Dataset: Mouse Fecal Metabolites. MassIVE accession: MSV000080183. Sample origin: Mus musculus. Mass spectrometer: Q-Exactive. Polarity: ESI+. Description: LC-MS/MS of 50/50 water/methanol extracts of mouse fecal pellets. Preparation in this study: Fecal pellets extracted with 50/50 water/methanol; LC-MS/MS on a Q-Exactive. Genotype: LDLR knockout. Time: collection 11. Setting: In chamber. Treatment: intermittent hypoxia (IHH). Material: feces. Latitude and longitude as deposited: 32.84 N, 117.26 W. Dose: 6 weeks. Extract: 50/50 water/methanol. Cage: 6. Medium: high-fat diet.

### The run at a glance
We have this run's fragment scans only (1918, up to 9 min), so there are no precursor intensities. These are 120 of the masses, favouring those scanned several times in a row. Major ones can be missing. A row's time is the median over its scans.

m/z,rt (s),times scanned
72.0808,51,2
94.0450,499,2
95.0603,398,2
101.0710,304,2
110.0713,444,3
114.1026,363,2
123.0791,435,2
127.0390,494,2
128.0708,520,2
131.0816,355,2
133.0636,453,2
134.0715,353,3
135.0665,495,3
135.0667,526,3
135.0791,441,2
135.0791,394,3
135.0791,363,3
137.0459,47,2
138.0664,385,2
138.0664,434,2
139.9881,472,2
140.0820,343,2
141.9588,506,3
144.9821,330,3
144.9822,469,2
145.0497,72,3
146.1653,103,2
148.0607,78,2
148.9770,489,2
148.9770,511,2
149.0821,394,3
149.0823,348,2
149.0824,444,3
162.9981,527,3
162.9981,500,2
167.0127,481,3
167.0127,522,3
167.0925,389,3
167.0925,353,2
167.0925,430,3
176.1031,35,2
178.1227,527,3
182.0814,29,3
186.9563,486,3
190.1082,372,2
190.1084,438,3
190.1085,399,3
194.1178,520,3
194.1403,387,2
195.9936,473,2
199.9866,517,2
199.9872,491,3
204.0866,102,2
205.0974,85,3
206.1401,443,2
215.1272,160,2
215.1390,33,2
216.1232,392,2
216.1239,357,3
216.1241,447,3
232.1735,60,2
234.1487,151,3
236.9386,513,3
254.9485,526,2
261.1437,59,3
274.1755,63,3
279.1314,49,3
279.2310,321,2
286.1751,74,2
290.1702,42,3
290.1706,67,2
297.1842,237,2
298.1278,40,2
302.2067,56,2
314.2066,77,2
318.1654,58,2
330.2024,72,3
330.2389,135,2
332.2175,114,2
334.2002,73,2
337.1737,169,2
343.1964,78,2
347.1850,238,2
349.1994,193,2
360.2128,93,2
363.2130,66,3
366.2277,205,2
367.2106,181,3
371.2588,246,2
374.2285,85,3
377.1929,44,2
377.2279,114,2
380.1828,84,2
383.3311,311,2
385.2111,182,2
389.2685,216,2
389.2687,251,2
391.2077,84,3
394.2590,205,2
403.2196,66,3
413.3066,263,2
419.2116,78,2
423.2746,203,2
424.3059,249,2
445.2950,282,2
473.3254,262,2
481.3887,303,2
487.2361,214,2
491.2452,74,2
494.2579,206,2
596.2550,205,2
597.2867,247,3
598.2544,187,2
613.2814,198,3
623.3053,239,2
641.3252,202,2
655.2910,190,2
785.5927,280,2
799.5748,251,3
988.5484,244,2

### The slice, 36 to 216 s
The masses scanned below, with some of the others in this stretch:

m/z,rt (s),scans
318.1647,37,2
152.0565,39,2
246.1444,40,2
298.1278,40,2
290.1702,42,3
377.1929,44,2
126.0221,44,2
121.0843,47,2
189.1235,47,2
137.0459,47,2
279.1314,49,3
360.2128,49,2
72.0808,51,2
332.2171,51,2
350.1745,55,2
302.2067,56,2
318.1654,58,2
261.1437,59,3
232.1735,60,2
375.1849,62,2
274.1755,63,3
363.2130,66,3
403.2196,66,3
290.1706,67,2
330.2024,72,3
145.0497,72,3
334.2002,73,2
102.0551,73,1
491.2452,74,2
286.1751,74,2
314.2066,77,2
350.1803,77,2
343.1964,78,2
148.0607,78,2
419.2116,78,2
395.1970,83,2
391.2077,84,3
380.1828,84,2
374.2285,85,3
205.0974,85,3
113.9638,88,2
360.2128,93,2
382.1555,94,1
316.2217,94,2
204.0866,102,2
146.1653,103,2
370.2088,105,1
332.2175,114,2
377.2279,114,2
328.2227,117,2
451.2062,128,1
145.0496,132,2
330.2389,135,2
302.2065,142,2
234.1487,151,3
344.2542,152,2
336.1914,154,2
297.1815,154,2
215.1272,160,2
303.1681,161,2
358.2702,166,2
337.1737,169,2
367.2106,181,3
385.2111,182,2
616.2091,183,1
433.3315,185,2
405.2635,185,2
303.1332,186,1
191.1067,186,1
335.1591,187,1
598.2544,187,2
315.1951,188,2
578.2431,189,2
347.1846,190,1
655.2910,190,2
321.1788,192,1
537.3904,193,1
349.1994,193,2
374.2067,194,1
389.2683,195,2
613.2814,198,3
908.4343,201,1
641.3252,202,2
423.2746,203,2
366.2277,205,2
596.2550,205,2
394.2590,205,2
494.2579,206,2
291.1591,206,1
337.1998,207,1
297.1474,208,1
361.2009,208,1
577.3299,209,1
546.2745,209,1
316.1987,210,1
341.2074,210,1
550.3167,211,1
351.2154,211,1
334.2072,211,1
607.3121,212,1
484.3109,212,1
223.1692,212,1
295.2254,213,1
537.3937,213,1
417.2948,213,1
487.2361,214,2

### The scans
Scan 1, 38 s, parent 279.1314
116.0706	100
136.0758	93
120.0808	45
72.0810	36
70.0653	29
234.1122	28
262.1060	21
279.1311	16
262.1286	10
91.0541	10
Likely formula C14H18N2O4 ([M+H]+, ion C14H19N2O4+). (p = 0.99). Likely class: Carboxylic acids and derivatives.
Fragment ions:
- 70.0653 = C4H8N+
- 72.0810 = C4H10N+
- 91.0541 = C7H7+ (C7H12N2O4 lost)
- 116.0706 = C5H10NO2+ (C9H9NO2 lost)
- 120.0808 = C8H10N+ (C6H9NO4 lost)
- 136.0758 = C8H10NO+ (C6H9NO3 lost)
- 234.1122 = C13H16NO3+ (CH3NO lost)
- 262.1060 = C14H16NO4+ (NH3 lost)
- 279.1311 = C14H19N2O4+ precursor

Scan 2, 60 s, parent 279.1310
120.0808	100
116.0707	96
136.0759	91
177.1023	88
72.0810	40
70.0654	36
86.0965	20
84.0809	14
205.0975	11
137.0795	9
Composition C12H20N2NaO4+; not identified further. This ion alone may not settle the call. (p = 0.91).
Fragment ions:
- 70.0654 = C4H8N+
- 72.0810 = C4H10N+
- 84.0809 = C5H10N+ (C7H10NNaO4 lost)
- 86.0965 = C5H12N+ (C7H8NNaO4 lost)
- 116.0707 = C5H10NO2+ (C7H10NNaO2 lost)
- 120.0808 = C8H10N+ (C4H10NNaO4 lost)
- 136.0759 = C8H10NO+ (C4H10NNaO3 lost)
- 177.1023 = C10H13N2O+
- 205.0975 = C11H13N2O2+

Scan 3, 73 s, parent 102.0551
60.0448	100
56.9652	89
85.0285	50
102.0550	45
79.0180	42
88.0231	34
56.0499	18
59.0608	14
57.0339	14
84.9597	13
Composition C4H8NO2+; not identified further. May be an in-source fragment. (p = 0.98).
Fragment ions:
- 56.0499 = C3H6N+ (CH2O2 lost)
- 57.0339 = C3H5O+ (CH3NO lost)
- 60.0448 = C2H6NO+ (C2H2O lost)
- 85.0285 = C4H5O2+ (NH3 lost)
- 102.0550 = C4H8NO2+ precursor

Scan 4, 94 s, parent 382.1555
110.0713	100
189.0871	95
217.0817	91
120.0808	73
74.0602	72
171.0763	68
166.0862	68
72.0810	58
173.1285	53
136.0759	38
Small ions: 120.0808 C8H10N+, 74.0602 C3H8NO+, 72.0810 C4H10N+. No formula scored well. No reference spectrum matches.

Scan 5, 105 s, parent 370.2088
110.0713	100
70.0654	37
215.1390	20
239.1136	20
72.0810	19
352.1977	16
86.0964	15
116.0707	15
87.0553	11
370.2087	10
[M+H]+ of C16H27N5O5; a weak lead is CCC(C)C(NC(=O)C(N)Cc1cnc[nH]1)C(=O)NC(C(=O)O)C(C)O or something close to it. (p = 0.51). Likely class: Polypeptides.
Fragment ions:
- 70.0654 = C4H8N+
- 72.0810 = C4H10N+
- 86.0964 = C5H12N+
- 87.0553 = C3H7N2O+
- 110.0713 = C5H8N3+
- 116.0707 = C5H10NO2+
- 215.1390 = C10H19N2O3+ (C6H9N3O2 lost)
- 239.1136 = C10H15N4O3+ (C6H13NO2 lost)
- 352.1977 = C16H26N5O4+ (H2O lost)
- 370.2087 = C16H28N5O5+ precursor

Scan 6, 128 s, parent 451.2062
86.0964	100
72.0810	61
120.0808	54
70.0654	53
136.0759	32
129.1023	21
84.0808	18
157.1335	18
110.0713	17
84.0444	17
Small ions: 120.0808 C8H10N+, 86.0964 C5H12N+, 84.0808 C5H10N+, 84.0444 C4H6NO+, 72.0810 C4H10N+, 70.0654 C4H8N+. Formula candidates: C22H31N2O8+ 0.26. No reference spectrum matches.

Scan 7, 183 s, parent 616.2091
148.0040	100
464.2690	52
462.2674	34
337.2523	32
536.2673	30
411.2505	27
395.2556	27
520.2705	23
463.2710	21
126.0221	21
No formula scored well. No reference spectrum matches.

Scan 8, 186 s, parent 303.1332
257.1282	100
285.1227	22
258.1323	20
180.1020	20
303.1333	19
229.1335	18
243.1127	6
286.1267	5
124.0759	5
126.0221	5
Composition C16H19N2O4+; not identified further. (p = 0.99).
Fragment ions:
- 124.0759 = C7H10NO+ (C9H9NO3 lost)
- 180.1020 = C10H14NO2+ (C6H5NO2 lost)
- 229.1335 = C14H17N2O+ (C2H2O3 lost)
- 243.1127 = C14H15N2O2+ (C2H4O2 lost)
- 257.1282 = C15H17N2O2+ (CH2O2 lost)
- 285.1227 = C16H17N2O3+ (H2O lost)
- 303.1333 = C16H19N2O4+ precursor

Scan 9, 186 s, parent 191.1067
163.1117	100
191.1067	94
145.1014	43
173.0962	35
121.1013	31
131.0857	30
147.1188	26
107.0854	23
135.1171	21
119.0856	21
Composition C12H15O2+; not identified further. (p = 1.00).
Fragment ions:
- 107.0854 = C8H11+ (C4H4O2 lost)
- 119.0856 = C9H11+ (C3H4O2 lost)
- 121.1013 = C9H13+ (C3H2O2 lost)
- 131.0857 = C10H11+ (C2H4O2 lost)
- 135.1171 = C10H15+ (C2O2 lost)
- 145.1014 = C11H13+ (CH2O2 lost)
- 163.1117 = C11H15O+ (CO lost)
- 173.0962 = C12H13O+ (H2O lost)
- 191.1067 = C12H15O2+ precursor

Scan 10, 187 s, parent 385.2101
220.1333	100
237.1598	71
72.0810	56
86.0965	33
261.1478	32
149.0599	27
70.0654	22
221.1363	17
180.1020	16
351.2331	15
Composition C22H29N2O4+; not identified further. (p = 0.98).
Fragment ions:
- 70.0654 = C4H8N+
- 72.0810 = C4H10N+
- 86.0965 = C5H12N+
- 149.0599 = C9H9O2+
- 180.1020 = C10H14NO2+
- 220.1333 = C13H18NO2+ (C9H11NO2 lost)
- 237.1598 = C13H21N2O2+ (C9H8O2 lost)
- 261.1478 = C16H21O3+ (C6H8N2O lost)

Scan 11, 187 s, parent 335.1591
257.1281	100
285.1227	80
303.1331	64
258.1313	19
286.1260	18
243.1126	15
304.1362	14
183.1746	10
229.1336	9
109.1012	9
Likely formula C17H22N2O5 ([M+H]+, ion C17H23N2O5+). (p = 0.96).
Fragment ions:
- 109.1012 = C8H13+
- 229.1336 = C14H17N2O+ (C3H6O4 lost)
- 243.1126 = C14H15N2O2+ (C3H8O3 lost)
- 257.1281 = C15H17N2O2+ (C2H6O3 lost)
- 285.1227 = C16H17N2O3+
- 303.1331 = C16H19N2O4+ (CH4O lost)

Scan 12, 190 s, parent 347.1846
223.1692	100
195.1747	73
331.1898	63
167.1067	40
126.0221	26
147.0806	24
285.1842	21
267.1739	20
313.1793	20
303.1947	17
Composition C20H27O5+; not identified further. (p = 0.99).
Fragment ions:
- 147.0806 = C10H11O+
- 167.1067 = C10H15O2+ (C10H12O3 lost)
- 195.1747 = C13H23O+ (C7H4O4 lost)
- 223.1692 = C14H23O2+ (C6H4O3 lost)
- 267.1739 = C19H23O+ (CH4O4 lost)
- 285.1842 = C19H25O2+ (CH2O3 lost)
- 303.1947 = C19H27O3+ (CO2 lost)

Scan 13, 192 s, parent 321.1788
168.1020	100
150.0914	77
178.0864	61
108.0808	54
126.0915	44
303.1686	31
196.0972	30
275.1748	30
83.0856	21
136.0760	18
Likely formula C17H24N2O4 ([M+H]+, ion C17H25N2O4+). (p = 0.91).
Fragment ions:
- 83.0856 = C6H11+
- 108.0808 = C7H10N+
- 126.0915 = C7H12NO+ (C10H13NO3 lost)
- 136.0760 = C8H10NO+ (C9H15NO3 lost)
- 150.0914 = C9H12NO+ (C8H13NO3 lost)
- 168.1020 = C9H14NO2+ (C8H11NO2 lost)
- 178.0864 = C10H12NO2+ (C7H13NO2 lost)
- 196.0972 = C10H14NO3+ (C7H11NO lost)
- 275.1748 = C16H23N2O2+ (CH2O2 lost)
- 303.1686 = C17H23N2O3+ (H2O lost)

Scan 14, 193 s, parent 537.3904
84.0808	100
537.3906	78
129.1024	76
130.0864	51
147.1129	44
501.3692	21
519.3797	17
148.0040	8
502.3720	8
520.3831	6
Likely formula C30H52N2O6 ([M+H]+, ion C30H53N2O6+). (p = 0.98). Likely class: Steroids and steroid derivatives.
Possible structures for C30H52N2O6 [M+H]+ (probability):
- 0.07 Lys-bMCA, CC(CCC(=O)NC(CCCCN)C(=O)O)C1CCC2C3C(O)C(O)C4CC(O)CCC4(C)C3CCC12C (in silico)
- 0.05 Lys-CA, CC(CCC(=O)NC(CCCCN)C(=O)O)C1CCC2C3C(O)CC4CC(O)CCC4(C)C3CC(O)C12C
- 0.88 something else
Fragment ions:
- 84.0808 = C5H10N+
- 129.1024 = C6H13N2O+
- 130.0864 = C6H12NO2+
- 147.1129 = C6H15N2O2+
- 501.3692 = C30H49N2O4+ (2 H2O lost)
- 519.3797 = C30H51N2O5+ (H2O lost)
- 537.3906 = C30H53N2O6+ precursor

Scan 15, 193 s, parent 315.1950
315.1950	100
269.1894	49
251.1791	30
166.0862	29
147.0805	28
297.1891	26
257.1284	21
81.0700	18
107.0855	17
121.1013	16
Composition C20H27O3+; not identified further. (p = 1.00). Likely class: Prenol lipids.
Fragment ions:
- 81.0700 = C6H9+
- 107.0855 = C8H11+
- 121.1013 = C9H13+ (C11H14O3 lost)
- 147.0805 = C10H11O+ (C10H16O2 lost)
- 251.1791 = C19H23+ (CH2O2 + H2O lost)
- 269.1894 = C19H25O+ (CH2O2 lost)
- 315.1950 = C20H27O3+ precursor

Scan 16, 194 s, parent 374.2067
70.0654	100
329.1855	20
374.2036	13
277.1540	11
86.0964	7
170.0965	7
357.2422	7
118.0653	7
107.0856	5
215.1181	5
Likely formula C20H27N3O4 ([M+H]+, ion C20H28N3O4+). (p = 0.74).
Fragment ions:
- 70.0654 = C4H8N+
- 86.0964 = C5H12N+
- 107.0856 = C8H11+
- 118.0653 = C8H8N+
- 170.0965 = C12H12N+
- 215.1181 = C13H15N2O+ (C7H13NO3 lost)
- 277.1540 = C15H21N2O3+ (C5H7NO lost)
- 329.1855 = C19H25N2O3+ (CH3NO lost)
- 374.2036 = C20H28N3O4+ precursor

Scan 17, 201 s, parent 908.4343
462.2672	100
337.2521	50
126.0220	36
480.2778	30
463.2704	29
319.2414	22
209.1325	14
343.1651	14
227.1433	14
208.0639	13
No formula scored well. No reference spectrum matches.

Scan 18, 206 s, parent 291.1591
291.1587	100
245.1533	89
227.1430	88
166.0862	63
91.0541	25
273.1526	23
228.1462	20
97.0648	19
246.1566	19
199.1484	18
Likely formula C17H22O4 ([M+H]+, ion C17H23O4+). (p = 0.72).
Fragment ions:
- 91.0541 = C7H7+
- 97.0648 = C6H9O+ (C11H14O3 lost)
- 199.1484 = C15H19+ (C2H4O4 lost)
- 227.1430 = C16H19O+ (CH2O2 + H2O lost)
- 245.1533 = C16H21O2+ (CH2O2 lost)
- 291.1587 = C17H23O4+ precursor

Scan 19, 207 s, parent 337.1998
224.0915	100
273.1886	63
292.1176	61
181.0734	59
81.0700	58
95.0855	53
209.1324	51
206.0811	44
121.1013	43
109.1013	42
Small ions: 121.1013 C9H13+, 109.1013 C8H13+, 95.0855 C7H11+, 81.0700 C6H9+. No formula scored well. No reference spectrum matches.

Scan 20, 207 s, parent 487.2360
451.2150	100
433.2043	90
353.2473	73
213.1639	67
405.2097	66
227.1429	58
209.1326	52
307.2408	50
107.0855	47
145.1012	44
Precursor loses 2 H2O to 451.2150, 3 H2O to 433.2043. Small ions: 145.1012 C11H13+, 107.0855 C8H11+. No formula scored well. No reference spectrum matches.

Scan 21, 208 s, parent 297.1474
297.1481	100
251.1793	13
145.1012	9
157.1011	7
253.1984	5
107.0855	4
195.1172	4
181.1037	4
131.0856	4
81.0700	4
Ion formula probably C19H21O3+. (p = 0.75).
Fragment ions:
- 81.0700 = C6H9+
- 107.0855 = C8H11+ (C11H10O3 lost)
- 131.0856 = C10H11+ (C9H10O3 lost)
- 145.1012 = C11H13+ (C8H8O3 lost)
- 157.1011 = C12H13+ (C7H8O3 lost)
- 195.1172 = C15H15+ (C4H6O3 lost)
- 297.1481 = C19H21O3+ precursor

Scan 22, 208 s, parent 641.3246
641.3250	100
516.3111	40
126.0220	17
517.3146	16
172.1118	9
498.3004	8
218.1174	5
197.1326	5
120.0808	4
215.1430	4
Small ions: 172.1118 C12H14N+, 120.0808 C8H10N+. No formula scored well. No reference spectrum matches.

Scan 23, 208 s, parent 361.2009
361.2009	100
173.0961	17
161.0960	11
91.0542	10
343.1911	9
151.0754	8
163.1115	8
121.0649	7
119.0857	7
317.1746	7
Likely formula C21H28O5 ([M+H]+, ion C21H29O5+). (p = 0.80).
Fragment ions:
- 91.0542 = C7H7+
- 119.0857 = C9H11+
- 121.0649 = C8H9O+
- 151.0754 = C9H11O2+
- 161.0960 = C11H13O+
- 163.1115 = C11H15O+ (C10H14O4 lost)
- 173.0961 = C12H13O+ (C9H16O4 lost)
- 317.1746 = C19H25O4+ (C2H4O lost)
- 343.1911 = C21H27O4+ (H2O lost)
- 361.2009 = C21H29O5+ precursor

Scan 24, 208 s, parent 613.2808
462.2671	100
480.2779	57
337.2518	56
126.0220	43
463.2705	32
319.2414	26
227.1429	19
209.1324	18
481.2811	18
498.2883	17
[M+NH4]+ of C26H45NO10S2; a weak lead is 3-Sulfocholyltaurine, CC(CCC(=O)NCCS(=O)(=O)O)C1CCC2C3C(O)CC4CC(OS(=O)(=O)O)CCC4(C)C3CC(O)C12C or something close to it. (p = 0.52). Likely class: Steroids and steroid derivatives.
Possible structures for C26H45NO10S2 [M+NH4]+ (probability):
- 0.28 3-Sulfocholyltaurine, CC(CCC(=O)NCCS(=O)(=O)O)C1CCC2C3C(O)CC4CC(OS(=O)(=O)O)CCC4(C)C3CC(O)C12C
- 0.14 CC(CCC(=O)NCCS(=O)(=O)O)C1CCC2C3C(OS(=O)(=O)O)CC4CC(O)CCC4(C)C3CC(O)C12C
- 0.03 CC(CCC(=O)NCCS(=O)(=O)O)C1CCC2C3C(O)CC4CC(O)CCC4(C)C3CC(OS(=O)(=O)O)C12C (in silico)
- 0.55 something else
Fragment ions:
- 126.0220 = C2H8NO3S+
- 227.1429 = C16H19O+
- 462.2671 = C22H40NO9+ (C4H9NOS2 lost)
- 498.2883 = C23H48NO6S2+ (C3HNO4 lost)

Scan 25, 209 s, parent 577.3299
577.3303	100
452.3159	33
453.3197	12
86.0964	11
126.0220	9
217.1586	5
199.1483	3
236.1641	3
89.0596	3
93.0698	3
Ion formula probably C31H49N2O6S+. (p = 0.76). Likely class: Steroids and steroid derivatives.
Fragment ions:
- 86.0964 = C5H12N+
- 93.0698 = C7H9+
- 126.0220 = C2H8NO3S+
- 199.1483 = C15H19+
- 217.1586 = C15H21O+
- 236.1641 = C14H22NO2+
- 452.3159 = C29H42NO3+ (C2H7NO3S lost)
- 577.3303 = C31H49N2O6S+ precursor

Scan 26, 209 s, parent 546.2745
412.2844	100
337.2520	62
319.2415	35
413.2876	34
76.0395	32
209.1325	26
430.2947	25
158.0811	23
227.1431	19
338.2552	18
[M+H]+ of C26H43NO9S; a weak lead is CC(CCC(=O)NCC(=O)O)C1CCC2C3C(O)CC4CC(OS(=O)(=O)O)CCC4(C)C3CC(O)C12C or something close to it. (p = 0.52). Likely class: Steroids and steroid derivatives.
Possible structures for C26H43NO9S [M+H]+ (probability):
- 0.20 CC(CCC(=O)NCC(=O)O)C1CCC2C3C(O)CC4CC(OS(=O)(=O)O)CCC4(C)C3CC(O)C12C
- 0.06 CC(CCC(=O)NCC(=O)O)C1CCC2C3C(OS(=O)(=O)O)CC4CC(O)CCC4(C)C3CC(O)C12C
- 0.74 something else
Fragment ions:
- 76.0395 = C2H6NO2+
- 158.0811 = C7H12NO3+
- 209.1325 = C16H17+
- 227.1431 = C16H19O+
- 319.2415 = C24H31+
- 337.2520 = C24H33O+
- 412.2844 = C23H40O6+•

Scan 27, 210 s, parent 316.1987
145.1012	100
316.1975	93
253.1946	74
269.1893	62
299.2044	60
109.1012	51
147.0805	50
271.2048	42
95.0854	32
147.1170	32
Composition C20H27O3+; not identified further. The selected precursor is its M+1 isotope peak. (p = 0.93)

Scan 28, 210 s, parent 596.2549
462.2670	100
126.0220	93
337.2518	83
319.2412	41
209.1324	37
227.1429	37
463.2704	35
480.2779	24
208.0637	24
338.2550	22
[M+H]+ of C26H45NO10S2; a weak lead is 3-Sulfocholyltaurine, CC(CCC(=O)NCCS(=O)(=O)O)C1CCC2C3C(O)CC4CC(OS(=O)(=O)O)CCC4(C)C3CC(O)C12C or something close to it. (p = 0.52).
Possible structures for C26H45NO10S2 [M+H]+ (probability):
- 0.40 3-Sulfocholyltaurine, CC(CCC(=O)NCCS(=O)(=O)O)C1CCC2C3C(O)CC4CC(OS(=O)(=O)O)CCC4(C)C3CC(O)C12C
- 0.13 CC(CCC(=O)NCCS(=O)(=O)O)C1CCC2C3C(OS(=O)(=O)O)CC4CC(O)CCC4(C)C3CC(O)C12C
- 0.06 CC(CCC(=O)NCCS(=O)(=O)O)C1CCC2C3C(OS(=O)(=O)O)C(O)C4CC(O)CCC4(C)C3CCC12C
- 0.41 something else
Fragment ions:
- 126.0220 = C2H8NO3S+
- 208.0637 = C7H14NO4S+
- 209.1324 = C16H17+
- 227.1429 = C16H19O+
- 319.2412 = C24H31+
- 337.2518 = C24H33O+
- 462.2670 = C22H40NO9+ (C4H6OS2 lost)

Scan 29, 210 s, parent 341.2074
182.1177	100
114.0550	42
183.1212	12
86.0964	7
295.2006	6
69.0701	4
Likely formula C17H28N2O5 ([M+H]+, ion C17H29N2O5+). (p = 0.84). Likely class: Carboxylic acids and derivatives. A better scan would help confirm this.
Fragment ions:
- 86.0964 = C5H12N+
- 114.0550 = C5H8NO2+
- 182.1177 = C10H16NO2+ (C7H13NO3 lost)
- 295.2006 = C16H27N2O3+ (CH2O2 lost)

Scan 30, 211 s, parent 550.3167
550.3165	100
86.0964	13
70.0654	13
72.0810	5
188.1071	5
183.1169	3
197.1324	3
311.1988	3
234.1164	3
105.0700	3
Tentatively the lipid PC 18:1;O2 (C26H50NO10P, [M+H-H2O]+). A better scan would help confirm this. (p = 0.65).
Fragment ions:
- 70.0654 = C4H8N+
- 72.0810 = C4H10N+
- 86.0964 = C5H12N+
- 105.0700 = C8H9+
- 183.1169 = C14H15+
- 188.1071 = C12H14NO+
- 197.1324 = C15H17+
- 311.1988 = C14H32O5P+
- 550.3165 = C26H49NO9P+ precursor

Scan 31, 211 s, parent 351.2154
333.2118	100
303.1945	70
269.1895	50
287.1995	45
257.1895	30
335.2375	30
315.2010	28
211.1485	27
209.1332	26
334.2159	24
Precursor loses CH2O2 + H2O to 287.1995. No formula scored well. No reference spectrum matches.

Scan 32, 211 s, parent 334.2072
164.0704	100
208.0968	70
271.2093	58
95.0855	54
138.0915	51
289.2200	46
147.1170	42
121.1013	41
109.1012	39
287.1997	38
Small ions: 121.1013 C9H13+, 109.1012 C8H13+, 95.0855 C7H11+. No formula scored well. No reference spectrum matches.

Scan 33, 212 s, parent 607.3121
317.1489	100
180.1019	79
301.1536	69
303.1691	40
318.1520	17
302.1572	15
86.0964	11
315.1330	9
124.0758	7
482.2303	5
Likely formula C33H42N4O7 ([M+H]+, ion C33H43N4O7+). (p = 0.75). Likely class: Tetrapyrroles and derivatives.
Fragment ions:
- 86.0964 = C5H12N+
- 124.0758 = C7H10NO+
- 180.1019 = C10H14NO2+
- 301.1536 = C17H21N2O3+
- 303.1691 = C17H23N2O3+
- 315.1330 = C17H19N2O4+
- 317.1489 = C17H21N2O4+

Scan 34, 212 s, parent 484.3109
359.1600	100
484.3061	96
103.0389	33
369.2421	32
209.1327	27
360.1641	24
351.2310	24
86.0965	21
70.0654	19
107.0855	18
Small ions: 107.0855 C8H11+, 103.0389 C4H7O3+, 86.0965 C5H12N+, 70.0654 C4H8N+. No formula scored well. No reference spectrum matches.

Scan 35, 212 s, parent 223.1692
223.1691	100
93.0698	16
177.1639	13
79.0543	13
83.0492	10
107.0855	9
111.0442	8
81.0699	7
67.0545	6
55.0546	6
Likely formula C14H22O2 ([M+H]+, ion C14H23O2+). (p = 0.73).
Fragment ions:
- 55.0546 = C4H7+ (C10H16O2 lost)
- 67.0545 = C5H7+ (C9H16O2 lost)
- 79.0543 = C6H7+ (C8H16O2 lost)
- 81.0699 = C6H9+ (C8H14O2 lost)
- 83.0492 = C5H7O+ (C9H16O lost)
- 93.0698 = C7H9+ (C7H14O2 lost)
- 107.0855 = C8H11+ (C6H12O2 lost)
- 111.0442 = C6H7O2+ (C8H16 lost)
- 177.1639 = C13H21+ (CH2O2 lost)
- 223.1691 = C14H23O2+ precursor

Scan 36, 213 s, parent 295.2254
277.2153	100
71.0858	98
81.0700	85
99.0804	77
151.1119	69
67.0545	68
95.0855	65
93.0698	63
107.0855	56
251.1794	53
Likely formula C18H30O3 ([M+H]+, ion C18H31O3+). (p = 0.90). Likely class: Fatty Acyls.
Fragment ions:
- 67.0545 = C5H7+
- 71.0858 = C5H11+
- 81.0700 = C6H9+
- 93.0698 = C7H9+
- 95.0855 = C7H11+
- 99.0804 = C6H11O+ (C12H20O2 lost)
- 107.0855 = C8H11+ (C10H20O3 lost)
- 151.1119 = C10H15O+ (C8H16O2 lost)
- 277.2153 = C18H29O2+ (H2O lost)

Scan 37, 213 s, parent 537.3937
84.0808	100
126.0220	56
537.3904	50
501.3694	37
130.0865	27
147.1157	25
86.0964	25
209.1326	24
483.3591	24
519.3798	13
Ion formula probably C30H53N2O6+. (p = 0.55).
Possible structures for C30H52N2O6 [M+H]+ (probability):
- 0.07 Lys-CA, CC(CCC(=O)NC(CCCCN)C(=O)O)C1CCC2C3C(O)CC4CC(O)CCC4(C)C3CC(O)C12C
- 0.07 Lys-bMCA, CC(CCC(=O)NC(CCCCN)C(=O)O)C1CCC2C3C(O)C(O)C4CC(O)CCC4(C)C3CCC12C (in silico)
- 0.86 something else
Fragment ions:
- 84.0808 = C5H10N+
- 86.0964 = C5H12N+
- 130.0865 = C6H12NO2+
- 147.1157 = C11H15+
- 209.1326 = C16H17+
- 483.3591 = C30H47N2O3+ (3 H2O lost)
- 501.3694 = C30H49N2O4+ (2 H2O lost)
- 519.3798 = C30H51N2O5+ (H2O lost)
- 537.3904 = C30H53N2O6+ precursor

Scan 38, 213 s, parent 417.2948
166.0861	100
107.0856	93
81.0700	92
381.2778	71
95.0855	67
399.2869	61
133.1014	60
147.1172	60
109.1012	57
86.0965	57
Formula candidates: C21H41N2O6+ 0.79. The first would be C21H40N2O6 as [M+H]+. Under C21H41N2O6+: fragment formulas: 399.2869 C21H39N2O5+, 166.0861 C9H12NO2+, 147.1172 C11H15+, 133.1014 C10H13+, 109.1012 C8H13+, 107.0856 C8H11+, 95.0855 C7H11+, 86.0965 C5H12N+, 81.0700 C6H9+. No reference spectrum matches.

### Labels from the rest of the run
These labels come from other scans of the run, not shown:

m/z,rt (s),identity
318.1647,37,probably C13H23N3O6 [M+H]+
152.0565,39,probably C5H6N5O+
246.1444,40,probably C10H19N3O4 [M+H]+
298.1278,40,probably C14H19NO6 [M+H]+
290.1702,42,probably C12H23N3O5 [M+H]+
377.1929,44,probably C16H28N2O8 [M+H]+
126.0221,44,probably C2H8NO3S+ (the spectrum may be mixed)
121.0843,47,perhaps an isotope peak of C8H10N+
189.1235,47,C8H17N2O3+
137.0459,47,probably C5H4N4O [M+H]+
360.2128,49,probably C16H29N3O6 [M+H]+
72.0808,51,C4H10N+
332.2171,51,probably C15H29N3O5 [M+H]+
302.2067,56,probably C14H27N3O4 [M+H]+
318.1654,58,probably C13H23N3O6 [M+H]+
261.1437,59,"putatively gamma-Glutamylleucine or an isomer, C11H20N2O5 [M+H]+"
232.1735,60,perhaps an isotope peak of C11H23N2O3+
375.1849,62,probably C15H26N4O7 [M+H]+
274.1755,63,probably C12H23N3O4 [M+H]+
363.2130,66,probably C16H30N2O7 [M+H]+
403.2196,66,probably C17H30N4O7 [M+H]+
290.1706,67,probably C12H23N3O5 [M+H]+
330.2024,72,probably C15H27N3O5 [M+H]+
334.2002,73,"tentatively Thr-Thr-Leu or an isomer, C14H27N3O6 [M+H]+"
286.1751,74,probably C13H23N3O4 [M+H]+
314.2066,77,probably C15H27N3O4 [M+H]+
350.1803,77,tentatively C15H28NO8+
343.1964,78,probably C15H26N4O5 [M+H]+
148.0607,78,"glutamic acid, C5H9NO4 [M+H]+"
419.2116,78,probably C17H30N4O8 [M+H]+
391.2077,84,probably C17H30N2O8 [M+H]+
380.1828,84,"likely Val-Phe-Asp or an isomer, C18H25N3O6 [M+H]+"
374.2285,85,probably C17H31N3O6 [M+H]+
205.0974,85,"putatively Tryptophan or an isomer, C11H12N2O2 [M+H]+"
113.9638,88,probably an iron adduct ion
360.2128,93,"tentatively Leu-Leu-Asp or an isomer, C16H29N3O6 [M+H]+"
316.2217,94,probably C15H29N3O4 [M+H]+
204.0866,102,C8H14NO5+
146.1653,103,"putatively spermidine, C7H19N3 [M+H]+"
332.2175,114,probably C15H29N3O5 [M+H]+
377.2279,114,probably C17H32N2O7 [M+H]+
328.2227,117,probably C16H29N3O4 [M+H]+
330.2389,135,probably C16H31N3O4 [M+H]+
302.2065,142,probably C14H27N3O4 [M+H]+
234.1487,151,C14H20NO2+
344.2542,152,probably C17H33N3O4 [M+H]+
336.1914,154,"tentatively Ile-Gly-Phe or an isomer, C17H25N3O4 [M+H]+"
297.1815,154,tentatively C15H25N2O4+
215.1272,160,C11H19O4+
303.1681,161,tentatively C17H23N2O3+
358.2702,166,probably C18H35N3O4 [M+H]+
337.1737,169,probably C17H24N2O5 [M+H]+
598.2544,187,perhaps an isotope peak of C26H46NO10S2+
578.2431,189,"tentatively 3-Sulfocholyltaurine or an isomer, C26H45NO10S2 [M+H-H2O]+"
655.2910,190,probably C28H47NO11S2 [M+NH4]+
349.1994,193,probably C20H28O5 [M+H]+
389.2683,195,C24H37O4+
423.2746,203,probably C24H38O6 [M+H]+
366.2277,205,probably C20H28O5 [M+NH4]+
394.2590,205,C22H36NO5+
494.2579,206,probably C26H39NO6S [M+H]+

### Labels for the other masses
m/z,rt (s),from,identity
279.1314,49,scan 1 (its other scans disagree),probably C14H18N2O4 [M+H]+
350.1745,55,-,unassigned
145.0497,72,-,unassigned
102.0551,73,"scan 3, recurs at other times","C4H8NO2+ (perhaps background, or a peak's tail)"
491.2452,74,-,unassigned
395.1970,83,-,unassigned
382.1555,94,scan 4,unassigned
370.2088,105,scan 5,"tentatively CCC(C)C(NC(=O)C(N)Cc1cnc[nH]1)C(=O)NC(C(=O)O)C(C)O or an isomer, C16H27N5O5 [M+H]+"
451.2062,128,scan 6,unassigned
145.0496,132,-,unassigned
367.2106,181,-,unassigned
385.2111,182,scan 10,C22H29N2O4+
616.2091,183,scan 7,unassigned
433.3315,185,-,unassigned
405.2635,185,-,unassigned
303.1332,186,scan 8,C16H19N2O4+
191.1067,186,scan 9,C12H15O2+
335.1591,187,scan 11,probably C17H22N2O5 [M+H]+
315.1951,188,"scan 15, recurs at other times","C20H27O3+ (perhaps background, or a peak's tail)"
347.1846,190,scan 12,C20H27O5+
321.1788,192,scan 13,probably C17H24N2O4 [M+H]+
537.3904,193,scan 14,probably C30H52N2O6 [M+H]+
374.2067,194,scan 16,probably C20H27N3O4 [M+H]+
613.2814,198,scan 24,"tentatively 3-Sulfocholyltaurine or an isomer, C26H45NO10S2 [M+NH4]+"
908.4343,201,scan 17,unassigned
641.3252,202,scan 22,unassigned
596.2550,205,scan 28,"tentatively 3-Sulfocholyltaurine or an isomer, C26H45NO10S2 [M+H]+"
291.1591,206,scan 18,probably C17H22O4 [M+H]+
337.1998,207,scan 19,unassigned
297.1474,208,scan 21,tentatively C19H21O3+
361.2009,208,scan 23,probably C21H28O5 [M+H]+
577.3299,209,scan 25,tentatively C31H49N2O6S+
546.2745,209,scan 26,"tentatively CC(CCC(=O)NCC(=O)O)C1CCC2C3C(O)CC4CC(OS(=O)(=O)O)CCC4(C)C3CC(O)C12C or an isomer, C26H43NO9S [M+H]+"
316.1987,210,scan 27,perhaps an isotope peak of C20H27O3+
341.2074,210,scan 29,probably C17H28N2O5 [M+H]+
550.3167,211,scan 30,"tentatively PC 18:1;O2, C26H50NO10P [M+H-H2O]+"
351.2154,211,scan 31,unassigned
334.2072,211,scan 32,unassigned
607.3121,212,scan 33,probably C33H42N4O7 [M+H]+
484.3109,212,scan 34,unassigned
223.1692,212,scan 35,probably C14H22O2 [M+H]+
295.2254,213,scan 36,probably C18H30O3 [M+H]+
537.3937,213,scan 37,tentatively C30H53N2O6+
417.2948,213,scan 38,unassigned
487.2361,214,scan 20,unassigned